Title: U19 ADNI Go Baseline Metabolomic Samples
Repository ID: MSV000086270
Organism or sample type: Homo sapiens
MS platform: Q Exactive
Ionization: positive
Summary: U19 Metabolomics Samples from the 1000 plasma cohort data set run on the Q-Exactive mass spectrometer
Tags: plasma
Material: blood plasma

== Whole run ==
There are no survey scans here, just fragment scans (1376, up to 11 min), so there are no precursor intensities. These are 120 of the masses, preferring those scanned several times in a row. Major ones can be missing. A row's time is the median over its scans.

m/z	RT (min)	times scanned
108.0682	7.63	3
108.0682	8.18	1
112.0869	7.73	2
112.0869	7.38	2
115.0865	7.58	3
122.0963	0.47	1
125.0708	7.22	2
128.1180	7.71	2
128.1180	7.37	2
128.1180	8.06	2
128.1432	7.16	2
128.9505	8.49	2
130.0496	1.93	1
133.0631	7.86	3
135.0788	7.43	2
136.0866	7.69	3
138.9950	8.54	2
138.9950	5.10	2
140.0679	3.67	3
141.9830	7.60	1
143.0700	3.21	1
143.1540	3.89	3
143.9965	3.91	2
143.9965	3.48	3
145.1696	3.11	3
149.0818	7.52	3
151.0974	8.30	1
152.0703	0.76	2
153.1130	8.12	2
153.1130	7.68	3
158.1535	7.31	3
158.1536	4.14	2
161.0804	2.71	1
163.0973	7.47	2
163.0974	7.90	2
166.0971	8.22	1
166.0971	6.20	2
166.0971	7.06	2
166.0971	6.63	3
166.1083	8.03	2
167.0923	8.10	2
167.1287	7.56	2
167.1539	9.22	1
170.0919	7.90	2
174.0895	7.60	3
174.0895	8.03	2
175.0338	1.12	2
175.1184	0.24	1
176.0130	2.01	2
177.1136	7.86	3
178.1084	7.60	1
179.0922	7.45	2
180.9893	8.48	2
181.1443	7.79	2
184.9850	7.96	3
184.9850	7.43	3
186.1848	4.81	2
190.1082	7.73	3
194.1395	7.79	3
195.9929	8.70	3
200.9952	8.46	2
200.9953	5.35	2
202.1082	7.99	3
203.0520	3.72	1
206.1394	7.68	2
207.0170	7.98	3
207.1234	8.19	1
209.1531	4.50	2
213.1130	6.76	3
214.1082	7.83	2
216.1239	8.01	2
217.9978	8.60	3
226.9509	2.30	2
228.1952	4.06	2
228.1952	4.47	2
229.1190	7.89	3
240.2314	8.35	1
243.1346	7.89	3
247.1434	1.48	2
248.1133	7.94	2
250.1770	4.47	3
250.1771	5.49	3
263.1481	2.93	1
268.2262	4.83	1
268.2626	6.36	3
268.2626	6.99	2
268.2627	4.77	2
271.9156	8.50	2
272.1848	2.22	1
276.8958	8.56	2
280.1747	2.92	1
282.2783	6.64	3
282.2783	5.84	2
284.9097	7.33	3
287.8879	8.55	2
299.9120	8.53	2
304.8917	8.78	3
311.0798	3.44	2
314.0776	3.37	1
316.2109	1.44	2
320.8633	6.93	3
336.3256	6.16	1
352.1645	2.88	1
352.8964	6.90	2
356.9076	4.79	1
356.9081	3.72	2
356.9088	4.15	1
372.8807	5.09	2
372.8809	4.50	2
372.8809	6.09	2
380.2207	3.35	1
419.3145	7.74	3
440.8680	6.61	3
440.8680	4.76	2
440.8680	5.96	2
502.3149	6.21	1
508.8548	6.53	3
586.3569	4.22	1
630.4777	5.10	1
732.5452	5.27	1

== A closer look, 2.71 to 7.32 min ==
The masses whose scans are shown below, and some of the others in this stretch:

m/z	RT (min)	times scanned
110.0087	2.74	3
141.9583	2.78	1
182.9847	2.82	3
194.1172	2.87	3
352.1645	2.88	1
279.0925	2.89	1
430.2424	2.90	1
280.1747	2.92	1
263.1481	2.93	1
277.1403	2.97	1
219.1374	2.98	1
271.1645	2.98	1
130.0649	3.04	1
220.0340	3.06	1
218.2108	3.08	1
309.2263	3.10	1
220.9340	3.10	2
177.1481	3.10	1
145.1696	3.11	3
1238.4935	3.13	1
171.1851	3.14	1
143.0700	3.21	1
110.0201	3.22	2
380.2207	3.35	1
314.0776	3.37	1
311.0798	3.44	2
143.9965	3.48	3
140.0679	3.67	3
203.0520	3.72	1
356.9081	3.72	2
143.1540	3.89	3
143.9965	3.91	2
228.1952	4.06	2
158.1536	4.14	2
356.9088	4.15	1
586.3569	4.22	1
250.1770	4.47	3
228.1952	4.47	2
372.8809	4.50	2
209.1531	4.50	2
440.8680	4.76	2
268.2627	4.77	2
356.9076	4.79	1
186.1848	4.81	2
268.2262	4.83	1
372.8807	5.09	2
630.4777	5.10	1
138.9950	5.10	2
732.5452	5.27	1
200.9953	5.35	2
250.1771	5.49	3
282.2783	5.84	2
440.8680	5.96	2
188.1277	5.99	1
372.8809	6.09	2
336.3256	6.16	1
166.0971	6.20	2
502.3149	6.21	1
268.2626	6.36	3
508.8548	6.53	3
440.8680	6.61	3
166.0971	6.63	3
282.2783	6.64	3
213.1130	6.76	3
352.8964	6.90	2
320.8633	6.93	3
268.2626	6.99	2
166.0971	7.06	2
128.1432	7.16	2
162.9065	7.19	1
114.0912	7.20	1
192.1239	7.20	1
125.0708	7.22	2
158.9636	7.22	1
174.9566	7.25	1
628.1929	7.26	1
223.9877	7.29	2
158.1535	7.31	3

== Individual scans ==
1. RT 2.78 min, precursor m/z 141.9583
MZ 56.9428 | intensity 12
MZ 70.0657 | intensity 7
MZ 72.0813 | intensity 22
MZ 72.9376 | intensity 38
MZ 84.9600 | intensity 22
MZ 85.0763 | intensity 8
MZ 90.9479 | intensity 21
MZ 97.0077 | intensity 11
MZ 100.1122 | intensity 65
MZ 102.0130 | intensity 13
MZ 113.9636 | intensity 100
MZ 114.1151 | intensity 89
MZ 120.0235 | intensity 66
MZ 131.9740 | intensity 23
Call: Probably not a sample metabolite as such: iron adduct ion, FeC3H4NO2+.

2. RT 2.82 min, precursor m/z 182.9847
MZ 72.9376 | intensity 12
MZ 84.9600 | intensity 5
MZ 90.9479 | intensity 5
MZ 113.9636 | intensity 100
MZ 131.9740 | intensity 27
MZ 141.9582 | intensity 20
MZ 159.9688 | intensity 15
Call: Reads as inorganic or metal-containing ion.

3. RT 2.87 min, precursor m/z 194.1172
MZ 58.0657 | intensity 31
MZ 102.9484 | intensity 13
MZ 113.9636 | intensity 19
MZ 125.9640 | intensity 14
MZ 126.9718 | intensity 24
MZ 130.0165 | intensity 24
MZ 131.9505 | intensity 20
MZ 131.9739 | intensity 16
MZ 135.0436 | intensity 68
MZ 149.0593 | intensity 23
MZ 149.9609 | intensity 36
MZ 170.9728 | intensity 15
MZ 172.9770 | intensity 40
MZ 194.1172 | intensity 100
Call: Composition C11H16NO2+; not identified further. A better scan would help confirm this. Some main peaks are unassigned, so the spectrum may be mixed.

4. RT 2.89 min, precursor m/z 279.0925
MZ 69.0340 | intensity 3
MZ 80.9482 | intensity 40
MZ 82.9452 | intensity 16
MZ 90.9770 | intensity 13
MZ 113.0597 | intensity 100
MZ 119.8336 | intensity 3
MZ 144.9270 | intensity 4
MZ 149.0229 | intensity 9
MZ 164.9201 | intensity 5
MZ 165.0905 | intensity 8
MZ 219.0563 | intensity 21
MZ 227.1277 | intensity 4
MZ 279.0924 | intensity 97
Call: Best ion formula, uncertain: C18H16OP+. Some main peaks are unassigned, so the spectrum may be mixed.

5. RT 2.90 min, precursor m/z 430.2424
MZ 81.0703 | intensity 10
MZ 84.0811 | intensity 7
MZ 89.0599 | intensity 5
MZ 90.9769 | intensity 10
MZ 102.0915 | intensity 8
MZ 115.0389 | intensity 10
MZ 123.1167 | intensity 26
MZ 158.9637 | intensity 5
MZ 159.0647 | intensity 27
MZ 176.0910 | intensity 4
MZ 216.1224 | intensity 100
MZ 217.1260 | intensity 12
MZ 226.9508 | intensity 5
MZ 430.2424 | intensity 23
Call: Likely COC(=O)CCC(=O)OCCN1C(C)(C)CC(OC(=O)CCC(=O)OC)CC1(C)C (C21H35NO8, [M+H]+).
Possible structures for C21H35NO8 [M+H]+ (probability): COC(=O)CCC(=O)OCCN1C(C)(C)CC(OC(=O)CCC(=O)OC)CC1(C)C: 77%; other: 23%
Peak formulas, by exact mass: 81.0703 C6H9+; 84.0811 C5H10N+ tetrahydropyridinium (piperidine type); 89.0599 C4H9O2+; 102.0915 C5H12NO+; 115.0389 C5H7O3+; 123.1167 C9H15+; 159.0647 C7H11O4+; 176.0910 C7H14NO4+; 216.1224 C10H18NO4+; 430.2424 C21H36NO8+ (precursor)

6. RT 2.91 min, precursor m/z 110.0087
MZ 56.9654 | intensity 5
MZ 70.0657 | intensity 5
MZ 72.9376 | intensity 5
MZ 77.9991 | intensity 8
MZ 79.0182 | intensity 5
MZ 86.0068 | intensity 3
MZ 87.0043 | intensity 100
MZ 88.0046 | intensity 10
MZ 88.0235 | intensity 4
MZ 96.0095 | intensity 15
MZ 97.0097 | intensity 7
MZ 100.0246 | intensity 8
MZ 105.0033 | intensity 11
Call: Probably not a sample metabolite as such: magnesium adduct ion, MgC3H4NO2+.

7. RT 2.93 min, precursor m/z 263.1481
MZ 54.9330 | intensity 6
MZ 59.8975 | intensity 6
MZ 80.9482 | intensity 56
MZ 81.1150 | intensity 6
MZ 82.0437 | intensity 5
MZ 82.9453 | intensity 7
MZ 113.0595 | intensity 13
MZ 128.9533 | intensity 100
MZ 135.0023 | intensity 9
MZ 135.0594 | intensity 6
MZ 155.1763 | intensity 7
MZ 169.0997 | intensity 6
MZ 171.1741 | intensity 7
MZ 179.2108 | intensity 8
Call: Composition C12H23O6+; not identified further. A better scan would help confirm this. Some main peaks are unassigned, so the spectrum may be mixed.

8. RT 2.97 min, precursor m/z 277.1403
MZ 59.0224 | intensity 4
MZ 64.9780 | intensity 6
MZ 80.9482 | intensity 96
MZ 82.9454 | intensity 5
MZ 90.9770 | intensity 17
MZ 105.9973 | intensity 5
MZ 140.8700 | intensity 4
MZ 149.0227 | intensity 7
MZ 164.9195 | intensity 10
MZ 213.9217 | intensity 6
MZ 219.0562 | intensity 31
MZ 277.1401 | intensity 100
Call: Composition C14H22NaO4+; not identified further. Another ion of the same compound would help confirm this. Some main peaks are unassigned, so the spectrum may be mixed.

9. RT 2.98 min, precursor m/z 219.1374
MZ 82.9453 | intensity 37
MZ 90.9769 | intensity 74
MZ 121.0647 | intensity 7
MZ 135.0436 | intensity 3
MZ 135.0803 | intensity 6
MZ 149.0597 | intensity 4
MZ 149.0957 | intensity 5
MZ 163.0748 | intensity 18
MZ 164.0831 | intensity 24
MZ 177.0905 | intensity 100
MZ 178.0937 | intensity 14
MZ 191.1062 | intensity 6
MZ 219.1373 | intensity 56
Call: Ion C14H19O2+, likely [M+H]+ of C14H18O2; structure open.
Possible structures for C14H18O2 [M+H]+ (probability): 2,2,7,7-tetramethyl-3,6-dihydrofuro[3,2-g][1]benzofuran, CC1(C)Cc2ccc3c(c2O1)OC(C)(C)C3: 37%; 2,2-dimethyl-7-(2-methylprop-2-enoxy)-3H-1-benzofuran, C=C(C)COc1cccc2c1OC(C)(C)C2: 16%; 3,8-dimethyl-2,3,4,7,8,9-hexahydropyrano[2,3-g]chromene, CC1COc2cc3c(cc2C1)OCC(C)C3: 6%; other: 41%
Peak formulas, by exact mass: 121.0647 C8H9O+ (loss of C6H10O); 135.0803 C9H11O+ (loss of C5H8O); 149.0957 C10H13O+ (loss of C4H6O); 163.0748 C10H11O2+ (loss of C4H8); 164.0831 C10H12O2+•; 177.0905 C11H13O2+ (loss of C3H6); 191.1062 C12H15O2+ (loss of C2H4); 219.1373 C14H19O2+ (precursor)

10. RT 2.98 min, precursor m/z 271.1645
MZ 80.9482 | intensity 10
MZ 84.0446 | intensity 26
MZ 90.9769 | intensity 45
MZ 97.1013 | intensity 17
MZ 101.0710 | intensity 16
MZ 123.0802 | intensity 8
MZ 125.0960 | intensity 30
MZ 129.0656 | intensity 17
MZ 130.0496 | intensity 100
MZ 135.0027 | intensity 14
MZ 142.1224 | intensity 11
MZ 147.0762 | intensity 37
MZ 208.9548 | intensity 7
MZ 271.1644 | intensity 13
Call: Likely the lipid FA 8:1 amide of glutamine (C13H22N2O4, [M+H]+).
Peak formulas, by exact mass: 84.0446 C4H6NO+; 97.1013 C7H13+; 101.0710 C4H9N2O+; 123.0802 C8H11O+; 125.0960 C8H13O+; 129.0656 C5H9N2O2+; 130.0496 C5H8NO3+; 142.1224 C8H16NO+; 147.0762 C5H11N2O3+; 271.1644 C13H23N2O4+ (precursor)

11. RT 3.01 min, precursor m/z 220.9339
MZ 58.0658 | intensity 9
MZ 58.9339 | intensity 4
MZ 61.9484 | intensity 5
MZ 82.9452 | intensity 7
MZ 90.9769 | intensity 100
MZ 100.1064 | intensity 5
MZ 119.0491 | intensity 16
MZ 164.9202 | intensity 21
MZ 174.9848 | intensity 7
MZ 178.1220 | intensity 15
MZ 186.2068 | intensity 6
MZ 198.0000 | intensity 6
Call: Reads as inorganic or metal-containing ion. A better scan would help confirm this.

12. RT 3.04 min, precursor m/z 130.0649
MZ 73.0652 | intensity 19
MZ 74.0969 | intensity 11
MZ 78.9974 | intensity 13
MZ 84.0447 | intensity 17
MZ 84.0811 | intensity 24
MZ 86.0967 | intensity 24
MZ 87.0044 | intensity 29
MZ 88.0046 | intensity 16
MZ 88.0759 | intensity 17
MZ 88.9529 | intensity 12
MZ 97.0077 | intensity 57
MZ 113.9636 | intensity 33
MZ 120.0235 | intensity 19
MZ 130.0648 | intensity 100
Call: Composition C9H8N+; not identified further. May be an in-source fragment. Some main peaks are unassigned, so the spectrum may be mixed.

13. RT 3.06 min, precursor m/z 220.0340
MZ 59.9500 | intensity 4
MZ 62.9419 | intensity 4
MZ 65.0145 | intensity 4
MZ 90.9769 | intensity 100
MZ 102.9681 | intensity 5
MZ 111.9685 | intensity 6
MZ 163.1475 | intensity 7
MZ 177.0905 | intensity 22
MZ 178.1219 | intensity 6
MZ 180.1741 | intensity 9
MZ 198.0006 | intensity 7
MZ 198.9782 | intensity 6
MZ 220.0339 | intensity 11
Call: Reads as inorganic or metal-containing ion. A better scan would help confirm this.

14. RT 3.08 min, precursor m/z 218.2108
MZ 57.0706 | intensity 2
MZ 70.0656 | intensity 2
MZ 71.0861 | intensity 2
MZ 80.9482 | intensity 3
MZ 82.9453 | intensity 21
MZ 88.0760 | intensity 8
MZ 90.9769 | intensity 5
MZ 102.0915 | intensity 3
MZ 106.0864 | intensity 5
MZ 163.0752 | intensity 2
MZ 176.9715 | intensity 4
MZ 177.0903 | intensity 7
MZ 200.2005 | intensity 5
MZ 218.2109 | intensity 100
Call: Composition C12H28NO2+; not identified further.

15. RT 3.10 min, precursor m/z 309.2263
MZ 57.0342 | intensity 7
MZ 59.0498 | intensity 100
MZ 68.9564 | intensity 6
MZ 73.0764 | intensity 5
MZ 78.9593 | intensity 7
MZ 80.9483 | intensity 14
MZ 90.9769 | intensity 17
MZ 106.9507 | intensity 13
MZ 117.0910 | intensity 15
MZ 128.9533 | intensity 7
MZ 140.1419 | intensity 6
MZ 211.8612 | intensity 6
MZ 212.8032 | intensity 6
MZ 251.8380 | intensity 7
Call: Tentatively PPG (5), CC(O)COC(C)COC(C)COC(C)COC(C)CO (C15H32O6, [M+H]+). Class: Organooxygen compounds. A better scan would help confirm this.
Possible structures for C15H32O6 [M+H]+ (probability): PPG (5), CC(O)COC(C)COC(C)COC(C)COC(C)CO: 53%; CC(O)COC(C)COCC(C)OCC(C)OCC(C)O: 6%; other: 41%
Peak formulas, by exact mass: 57.0342 C3H5O+; 59.0498 C3H7O+; 117.0910 C6H13O2+

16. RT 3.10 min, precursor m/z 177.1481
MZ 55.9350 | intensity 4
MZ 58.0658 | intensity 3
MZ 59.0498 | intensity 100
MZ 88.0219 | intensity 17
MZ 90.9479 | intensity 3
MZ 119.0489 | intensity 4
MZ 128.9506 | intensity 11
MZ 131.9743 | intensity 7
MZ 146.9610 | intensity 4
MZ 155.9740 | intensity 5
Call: Best ion formula, uncertain: C9H21O3+. Class: Organooxygen compounds.
Peak formulas, by exact mass: 59.0498 C3H7O+

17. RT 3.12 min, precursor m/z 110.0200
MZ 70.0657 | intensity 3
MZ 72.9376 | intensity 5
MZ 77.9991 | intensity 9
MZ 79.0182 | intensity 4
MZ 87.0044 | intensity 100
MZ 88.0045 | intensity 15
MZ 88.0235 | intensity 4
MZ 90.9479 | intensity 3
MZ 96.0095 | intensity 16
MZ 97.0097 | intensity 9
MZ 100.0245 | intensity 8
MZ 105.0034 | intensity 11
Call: Reads as inorganic or metal-containing ion.

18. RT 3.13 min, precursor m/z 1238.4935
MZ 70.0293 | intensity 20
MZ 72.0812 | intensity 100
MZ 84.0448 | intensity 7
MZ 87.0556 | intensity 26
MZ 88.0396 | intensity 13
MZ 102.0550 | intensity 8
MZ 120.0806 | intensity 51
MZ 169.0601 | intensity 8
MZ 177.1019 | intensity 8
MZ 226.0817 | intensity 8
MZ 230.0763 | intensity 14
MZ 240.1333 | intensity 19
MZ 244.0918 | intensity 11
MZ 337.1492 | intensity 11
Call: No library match. No confident formula. By mass alone: 169.0601 C7H9N2O3+, 120.0806 C8H10N+, 102.0550 C4H8NO2+, 88.0396 C3H6NO2+, 87.0556 C3H7N2O+, 84.0448 C4H6NO+. Commonly read as 120.0806 (phenylalanine immonium), though other structures fit.

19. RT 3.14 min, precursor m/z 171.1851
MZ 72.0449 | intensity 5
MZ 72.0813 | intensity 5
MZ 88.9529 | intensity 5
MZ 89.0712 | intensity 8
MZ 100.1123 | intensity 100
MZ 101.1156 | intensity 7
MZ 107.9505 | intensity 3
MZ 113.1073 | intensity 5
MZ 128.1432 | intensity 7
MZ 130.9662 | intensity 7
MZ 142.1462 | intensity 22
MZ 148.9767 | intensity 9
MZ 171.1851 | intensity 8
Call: Ion C10H23N2+, likely [M+H]+ of C10H22N2; structure open.
Possible structures for C10H22N2 [M+H]+ (probability): N,N,N',N'-tetraethylethene-1,2-diamine, CCN(C=CN(CC)CC)CC: 17%; other: 83%
Peak formulas, by exact mass: 72.0813 C4H10N+ (loss of C6H13N); 100.1123 C6H14N+ (loss of C4H9N); 113.1073 C6H13N2+ (loss of C4H10); 128.1432 C8H18N+ (loss of C2H5N); 171.1851 C10H23N2+ (precursor)

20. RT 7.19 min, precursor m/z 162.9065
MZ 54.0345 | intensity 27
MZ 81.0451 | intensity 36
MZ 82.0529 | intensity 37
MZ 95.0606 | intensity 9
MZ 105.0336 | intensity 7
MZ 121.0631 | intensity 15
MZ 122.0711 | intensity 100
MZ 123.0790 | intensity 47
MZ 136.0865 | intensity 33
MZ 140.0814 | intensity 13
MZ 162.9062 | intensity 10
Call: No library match. No confident formula.

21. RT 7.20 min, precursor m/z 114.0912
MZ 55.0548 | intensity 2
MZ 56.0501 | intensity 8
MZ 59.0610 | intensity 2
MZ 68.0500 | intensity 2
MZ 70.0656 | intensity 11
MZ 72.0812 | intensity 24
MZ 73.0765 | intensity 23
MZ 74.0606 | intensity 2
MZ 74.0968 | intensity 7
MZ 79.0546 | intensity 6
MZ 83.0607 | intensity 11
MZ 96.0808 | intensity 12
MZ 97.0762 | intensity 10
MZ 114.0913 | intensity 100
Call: Ion C6H12NO+, likely [M+H]+ of C6H11NO; structure open.
Peak formulas, by exact mass: 55.0548 C4H7+ (loss of C2H5NO); 56.0501 C3H6N+ (loss of C3H6O); 68.0500 C4H6N+ (loss of C2H6O); 70.0656 C4H8N+ (loss of C2H4O); 72.0812 C4H10N+ (loss of C2H2O); 74.0606 C3H8NO+ (loss of C3H4); 79.0546 C6H7+ (loss of H2O + NH3); 96.0808 C6H10N+ (loss of H2O); 114.0913 C6H12NO+ (precursor)

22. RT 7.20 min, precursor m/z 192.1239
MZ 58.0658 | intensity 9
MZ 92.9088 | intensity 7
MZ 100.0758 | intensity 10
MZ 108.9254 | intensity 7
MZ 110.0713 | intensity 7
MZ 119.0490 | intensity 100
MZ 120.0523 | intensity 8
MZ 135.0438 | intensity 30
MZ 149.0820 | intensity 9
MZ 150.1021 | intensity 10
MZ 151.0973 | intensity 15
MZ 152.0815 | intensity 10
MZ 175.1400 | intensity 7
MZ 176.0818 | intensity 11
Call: Best ion formula, uncertain: C9H14N5+. A better scan would help confirm this.

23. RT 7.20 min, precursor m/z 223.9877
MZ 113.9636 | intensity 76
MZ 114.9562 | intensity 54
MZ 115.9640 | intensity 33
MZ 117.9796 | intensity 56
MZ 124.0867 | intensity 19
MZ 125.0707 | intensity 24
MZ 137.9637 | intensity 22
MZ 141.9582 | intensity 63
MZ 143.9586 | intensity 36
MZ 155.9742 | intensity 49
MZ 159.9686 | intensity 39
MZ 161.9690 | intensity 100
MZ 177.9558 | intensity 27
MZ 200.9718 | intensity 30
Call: Reads as inorganic or metal-containing ion.

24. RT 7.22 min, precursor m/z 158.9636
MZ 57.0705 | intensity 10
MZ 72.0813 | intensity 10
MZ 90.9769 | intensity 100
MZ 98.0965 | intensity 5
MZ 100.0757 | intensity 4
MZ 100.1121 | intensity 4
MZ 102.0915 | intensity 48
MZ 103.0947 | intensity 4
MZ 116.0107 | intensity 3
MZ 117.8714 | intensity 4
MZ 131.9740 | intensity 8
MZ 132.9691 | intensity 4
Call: Reads as salt cluster ion.

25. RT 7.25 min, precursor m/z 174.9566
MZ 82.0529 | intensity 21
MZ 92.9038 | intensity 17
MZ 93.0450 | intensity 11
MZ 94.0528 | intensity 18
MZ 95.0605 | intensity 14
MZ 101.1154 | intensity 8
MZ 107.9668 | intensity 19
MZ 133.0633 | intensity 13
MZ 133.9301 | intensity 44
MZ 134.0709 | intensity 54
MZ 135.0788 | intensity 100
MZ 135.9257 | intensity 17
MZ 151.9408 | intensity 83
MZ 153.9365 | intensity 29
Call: Reads as inorganic or metal-containing ion. A better scan would help confirm this.

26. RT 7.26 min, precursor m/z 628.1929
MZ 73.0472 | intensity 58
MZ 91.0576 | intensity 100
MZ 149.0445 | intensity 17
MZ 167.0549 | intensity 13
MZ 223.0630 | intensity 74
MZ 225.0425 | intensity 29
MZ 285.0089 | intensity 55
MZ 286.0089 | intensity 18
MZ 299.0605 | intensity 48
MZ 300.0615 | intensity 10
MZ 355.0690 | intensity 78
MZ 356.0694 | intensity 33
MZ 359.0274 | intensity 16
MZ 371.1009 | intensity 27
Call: Reads as siloxane background ion.

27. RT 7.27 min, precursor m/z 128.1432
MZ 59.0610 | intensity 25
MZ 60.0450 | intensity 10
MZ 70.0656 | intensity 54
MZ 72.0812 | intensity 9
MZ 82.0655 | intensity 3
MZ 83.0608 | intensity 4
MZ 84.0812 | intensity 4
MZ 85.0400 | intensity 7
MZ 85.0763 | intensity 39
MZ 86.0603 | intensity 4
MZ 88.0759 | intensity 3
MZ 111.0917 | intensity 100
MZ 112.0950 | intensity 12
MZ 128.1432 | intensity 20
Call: Ion C8H18N+, likely [M+H]+ of C8H17N; structure open. Some main peaks are unassigned, so the spectrum may be mixed.

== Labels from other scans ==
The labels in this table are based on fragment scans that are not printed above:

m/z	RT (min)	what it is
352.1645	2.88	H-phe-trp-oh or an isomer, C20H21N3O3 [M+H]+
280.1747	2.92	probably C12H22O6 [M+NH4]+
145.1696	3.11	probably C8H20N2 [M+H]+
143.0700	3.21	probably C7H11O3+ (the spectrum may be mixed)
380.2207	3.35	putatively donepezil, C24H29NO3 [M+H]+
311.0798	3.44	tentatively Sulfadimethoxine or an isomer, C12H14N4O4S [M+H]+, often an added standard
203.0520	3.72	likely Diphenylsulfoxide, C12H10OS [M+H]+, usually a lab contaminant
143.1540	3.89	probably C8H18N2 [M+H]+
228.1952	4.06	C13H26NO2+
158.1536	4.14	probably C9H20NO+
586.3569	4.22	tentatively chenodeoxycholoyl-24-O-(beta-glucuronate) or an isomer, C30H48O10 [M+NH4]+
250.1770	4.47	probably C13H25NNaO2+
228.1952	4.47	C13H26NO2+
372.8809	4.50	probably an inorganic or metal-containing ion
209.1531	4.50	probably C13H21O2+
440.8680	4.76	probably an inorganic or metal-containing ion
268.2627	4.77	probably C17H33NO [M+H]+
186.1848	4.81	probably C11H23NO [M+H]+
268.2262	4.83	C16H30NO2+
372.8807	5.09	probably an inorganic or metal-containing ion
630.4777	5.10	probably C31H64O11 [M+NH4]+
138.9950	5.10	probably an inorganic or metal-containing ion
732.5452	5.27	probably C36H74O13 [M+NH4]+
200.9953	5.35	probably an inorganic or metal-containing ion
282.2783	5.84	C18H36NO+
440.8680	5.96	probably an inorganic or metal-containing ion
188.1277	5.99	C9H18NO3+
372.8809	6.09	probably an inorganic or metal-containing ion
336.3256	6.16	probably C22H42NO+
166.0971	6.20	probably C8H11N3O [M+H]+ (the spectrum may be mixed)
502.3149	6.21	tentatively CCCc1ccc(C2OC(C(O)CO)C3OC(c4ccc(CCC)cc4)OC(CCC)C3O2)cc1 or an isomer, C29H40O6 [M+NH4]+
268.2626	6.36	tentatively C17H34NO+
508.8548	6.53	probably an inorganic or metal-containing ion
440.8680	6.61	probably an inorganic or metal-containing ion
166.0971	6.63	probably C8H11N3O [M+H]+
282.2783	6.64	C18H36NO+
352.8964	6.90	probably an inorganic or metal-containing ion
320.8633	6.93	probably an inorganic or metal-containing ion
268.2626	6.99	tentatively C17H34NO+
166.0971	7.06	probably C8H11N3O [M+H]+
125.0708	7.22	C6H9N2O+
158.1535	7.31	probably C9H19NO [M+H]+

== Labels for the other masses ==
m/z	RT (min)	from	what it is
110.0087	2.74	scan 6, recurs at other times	probably a magnesium adduct ion (perhaps background, or a peak's tail)
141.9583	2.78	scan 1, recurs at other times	probably an iron adduct ion (perhaps background, or a peak's tail)
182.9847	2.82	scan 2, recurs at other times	probably an inorganic or metal-containing ion (perhaps background, or a peak's tail)
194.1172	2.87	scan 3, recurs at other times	probably C11H16NO2+ (the spectrum may be mixed) (perhaps background, or a peak's tail)
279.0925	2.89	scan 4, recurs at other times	tentatively C18H16OP+ (the spectrum may be mixed) (perhaps background, or a peak's tail)
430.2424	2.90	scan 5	likely COC(=O)CCC(=O)OCCN1C(C)(C)CC(OC(=O)CCC(=O)OC)CC1(C)C, C21H35NO8 [M+H]+, usually a lab contaminant
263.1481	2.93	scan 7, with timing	probably [M+H]+ of the molecule that gives 280.1747 (C12H22O6)
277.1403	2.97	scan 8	probably C14H22NaO4+ (the spectrum may be mixed)
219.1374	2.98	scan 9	probably C14H18O2 [M+H]+
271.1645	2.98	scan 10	likely FA 8:1 amide of glutamine, C13H22N2O4 [M+H]+
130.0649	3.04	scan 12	probably C9H8N+ (the spectrum may be mixed)
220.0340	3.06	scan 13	probably an inorganic or metal-containing ion
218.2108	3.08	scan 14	probably C12H28NO2+
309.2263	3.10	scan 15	tentatively PPG (5), C15H32O6 [M+H]+, usually a lab contaminant
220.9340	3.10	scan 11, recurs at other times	probably an inorganic or metal-containing ion (perhaps background, or a peak's tail)
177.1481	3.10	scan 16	tentatively C9H21O3+
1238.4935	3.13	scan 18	unknown
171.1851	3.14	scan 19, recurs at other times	probably C10H22N2 [M+H]+ (perhaps background, or a peak's tail)
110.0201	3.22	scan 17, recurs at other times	probably an inorganic or metal-containing ion (perhaps background, or a peak's tail)
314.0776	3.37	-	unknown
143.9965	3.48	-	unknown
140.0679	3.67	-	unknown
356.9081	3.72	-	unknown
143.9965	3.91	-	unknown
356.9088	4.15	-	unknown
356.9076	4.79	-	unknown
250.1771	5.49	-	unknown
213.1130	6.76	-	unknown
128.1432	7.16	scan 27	probably C8H17N [M+H]+ (the spectrum may be mixed)
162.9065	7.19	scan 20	unknown
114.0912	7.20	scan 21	probably C6H11NO [M+H]+
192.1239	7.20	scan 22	tentatively C9H14N5+
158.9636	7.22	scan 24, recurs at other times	probably a salt cluster ion (perhaps background, or a peak's tail)
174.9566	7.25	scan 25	probably an inorganic or metal-containing ion
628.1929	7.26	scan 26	probably a siloxane background ion
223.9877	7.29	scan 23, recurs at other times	probably an inorganic or metal-containing ion (perhaps background, or a peak's tail)

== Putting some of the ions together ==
- At 2.92 min, 2 masses probably come from one molecule, C12H22O6: 280.1747 [M+NH4]+ and 263.1481 [M+H]+.